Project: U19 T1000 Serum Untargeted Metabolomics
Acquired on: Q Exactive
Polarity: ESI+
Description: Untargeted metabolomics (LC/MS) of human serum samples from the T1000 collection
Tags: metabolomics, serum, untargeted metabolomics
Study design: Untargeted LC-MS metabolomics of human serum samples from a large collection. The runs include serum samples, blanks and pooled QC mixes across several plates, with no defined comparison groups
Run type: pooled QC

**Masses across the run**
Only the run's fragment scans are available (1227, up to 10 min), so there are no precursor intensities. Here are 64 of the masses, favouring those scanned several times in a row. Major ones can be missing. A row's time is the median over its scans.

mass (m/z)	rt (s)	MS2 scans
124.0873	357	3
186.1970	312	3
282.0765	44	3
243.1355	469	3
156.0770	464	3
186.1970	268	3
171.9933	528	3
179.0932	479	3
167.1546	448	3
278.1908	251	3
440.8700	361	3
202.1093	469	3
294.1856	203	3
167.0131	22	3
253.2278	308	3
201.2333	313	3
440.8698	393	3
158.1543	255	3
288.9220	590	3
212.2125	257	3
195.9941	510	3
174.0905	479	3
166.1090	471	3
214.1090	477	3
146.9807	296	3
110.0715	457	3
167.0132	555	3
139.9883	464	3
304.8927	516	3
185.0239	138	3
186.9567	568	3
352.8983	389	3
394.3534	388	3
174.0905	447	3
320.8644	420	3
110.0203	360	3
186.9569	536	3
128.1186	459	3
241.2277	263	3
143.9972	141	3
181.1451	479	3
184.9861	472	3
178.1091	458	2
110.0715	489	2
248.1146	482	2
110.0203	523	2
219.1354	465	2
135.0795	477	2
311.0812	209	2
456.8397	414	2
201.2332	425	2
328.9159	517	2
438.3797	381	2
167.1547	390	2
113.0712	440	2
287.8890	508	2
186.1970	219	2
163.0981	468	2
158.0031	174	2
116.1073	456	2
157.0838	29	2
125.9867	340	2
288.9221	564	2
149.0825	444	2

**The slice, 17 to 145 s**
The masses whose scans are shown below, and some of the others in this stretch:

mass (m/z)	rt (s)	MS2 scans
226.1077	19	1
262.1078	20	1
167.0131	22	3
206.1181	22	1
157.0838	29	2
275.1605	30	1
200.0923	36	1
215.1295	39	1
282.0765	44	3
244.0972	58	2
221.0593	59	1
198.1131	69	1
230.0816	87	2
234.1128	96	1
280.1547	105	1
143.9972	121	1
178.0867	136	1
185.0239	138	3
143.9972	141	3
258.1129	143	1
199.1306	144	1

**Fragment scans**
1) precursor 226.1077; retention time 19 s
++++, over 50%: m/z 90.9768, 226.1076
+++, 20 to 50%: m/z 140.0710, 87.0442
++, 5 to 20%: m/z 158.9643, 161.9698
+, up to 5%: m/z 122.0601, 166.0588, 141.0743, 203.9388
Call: Best ion formula, uncertain: C11H16NO4+. This ion alone may not settle the call.

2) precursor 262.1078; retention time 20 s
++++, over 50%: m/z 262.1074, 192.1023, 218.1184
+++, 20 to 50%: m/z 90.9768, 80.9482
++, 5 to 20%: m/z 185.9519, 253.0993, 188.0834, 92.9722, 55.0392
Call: Best ion formula, uncertain: C14H16NO4+. Confidence 0.57.
Peaks:
  m/z 262.1074 C14H16NO4+ (precursor)
  m/z 218.1184 C13H16NO2+ (loss of CO2)
  m/z 192.1023 C11H14NO2+ (loss of C3H2O2)
  m/z 188.0834 C12H12O2+•

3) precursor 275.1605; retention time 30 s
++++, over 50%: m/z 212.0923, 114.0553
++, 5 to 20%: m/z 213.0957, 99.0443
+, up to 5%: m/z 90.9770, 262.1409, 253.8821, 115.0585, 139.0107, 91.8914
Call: Low-mass fragments fit 114.0553 C5H8NO2+, 99.0443 C5H7O2+. Formula candidates: C12H23N2O5+ 0.33. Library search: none.

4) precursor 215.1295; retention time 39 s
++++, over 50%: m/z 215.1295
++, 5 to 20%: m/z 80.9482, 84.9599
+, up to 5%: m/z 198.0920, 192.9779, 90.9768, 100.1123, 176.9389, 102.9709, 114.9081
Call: Reads as inorganic or metal-containing ion. Confidence 0.80.

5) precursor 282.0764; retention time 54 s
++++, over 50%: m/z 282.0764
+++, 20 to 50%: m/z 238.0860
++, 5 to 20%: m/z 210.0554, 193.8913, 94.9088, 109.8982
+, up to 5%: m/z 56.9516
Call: C16H12NO4+; most likely C16H11NO4 as [M+H]+. No structure assigned. Confidence 0.71.
Peaks:
  m/z 282.0764 C16H12NO4+ (precursor)
  m/z 238.0860 C15H12NO2+ (loss of CO2)
  m/z 210.0554 C13H8NO2+ (loss of C3H4O2)

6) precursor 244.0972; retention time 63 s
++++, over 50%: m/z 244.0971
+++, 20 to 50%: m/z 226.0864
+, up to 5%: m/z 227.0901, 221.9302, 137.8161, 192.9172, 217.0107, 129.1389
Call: C14H14NO3+; most likely C14H13NO3 as [M+H]+. No structure assigned. Confidence 0.87.
Peaks:
  m/z 244.0971 C14H14NO3+ (precursor)
  m/z 226.0864 C14H12NO2+ (loss of H2O)

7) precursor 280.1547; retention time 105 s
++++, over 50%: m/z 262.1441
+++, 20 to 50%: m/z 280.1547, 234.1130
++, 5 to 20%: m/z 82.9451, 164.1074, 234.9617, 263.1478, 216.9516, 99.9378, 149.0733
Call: Mass differences fit H2O to 262.1441, C2H6O to 234.1130. Formula candidates: C15H22NO4+ 0.91. The first would be C15H21NO4 as [M+H]+. Under C15H22NO4+: assigned product ions: 262.1441 C15H20NO3+, 234.1130 C13H16NO3+, 164.1074 C10H14NO+. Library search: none.

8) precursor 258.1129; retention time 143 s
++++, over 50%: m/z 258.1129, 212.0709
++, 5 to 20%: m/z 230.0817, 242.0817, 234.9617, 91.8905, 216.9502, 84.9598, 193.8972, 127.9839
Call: Best ion formula, uncertain: C15H16NO3+. This scan alone may not settle the call. Confidence 0.89.
Peaks:
  m/z 258.1129 C15H16NO3+ (precursor)
  m/z 242.0817 C14H12NO3+ (loss of CH4)
  m/z 230.0817 C13H12NO3+ (loss of C2H4)
  m/z 212.0709 C13H10NO2+ (loss of C2H6O)

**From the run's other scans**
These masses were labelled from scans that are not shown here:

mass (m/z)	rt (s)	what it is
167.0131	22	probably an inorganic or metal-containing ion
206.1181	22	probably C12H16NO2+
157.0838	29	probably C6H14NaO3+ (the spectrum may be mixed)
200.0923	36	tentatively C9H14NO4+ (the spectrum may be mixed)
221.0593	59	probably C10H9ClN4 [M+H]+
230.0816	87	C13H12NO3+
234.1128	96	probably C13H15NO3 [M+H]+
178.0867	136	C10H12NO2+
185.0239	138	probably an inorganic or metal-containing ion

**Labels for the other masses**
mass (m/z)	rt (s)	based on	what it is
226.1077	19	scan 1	tentatively C11H16NO4+
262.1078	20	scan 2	tentatively C14H16NO4+
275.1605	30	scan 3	unknown
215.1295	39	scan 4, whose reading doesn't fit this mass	unknown
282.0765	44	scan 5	probably C16H11NO4 [M+H]+
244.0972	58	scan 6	probably C14H13NO3 [M+H]+
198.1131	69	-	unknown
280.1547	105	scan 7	unknown
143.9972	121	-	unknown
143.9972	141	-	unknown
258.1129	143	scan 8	tentatively C15H16NO3+
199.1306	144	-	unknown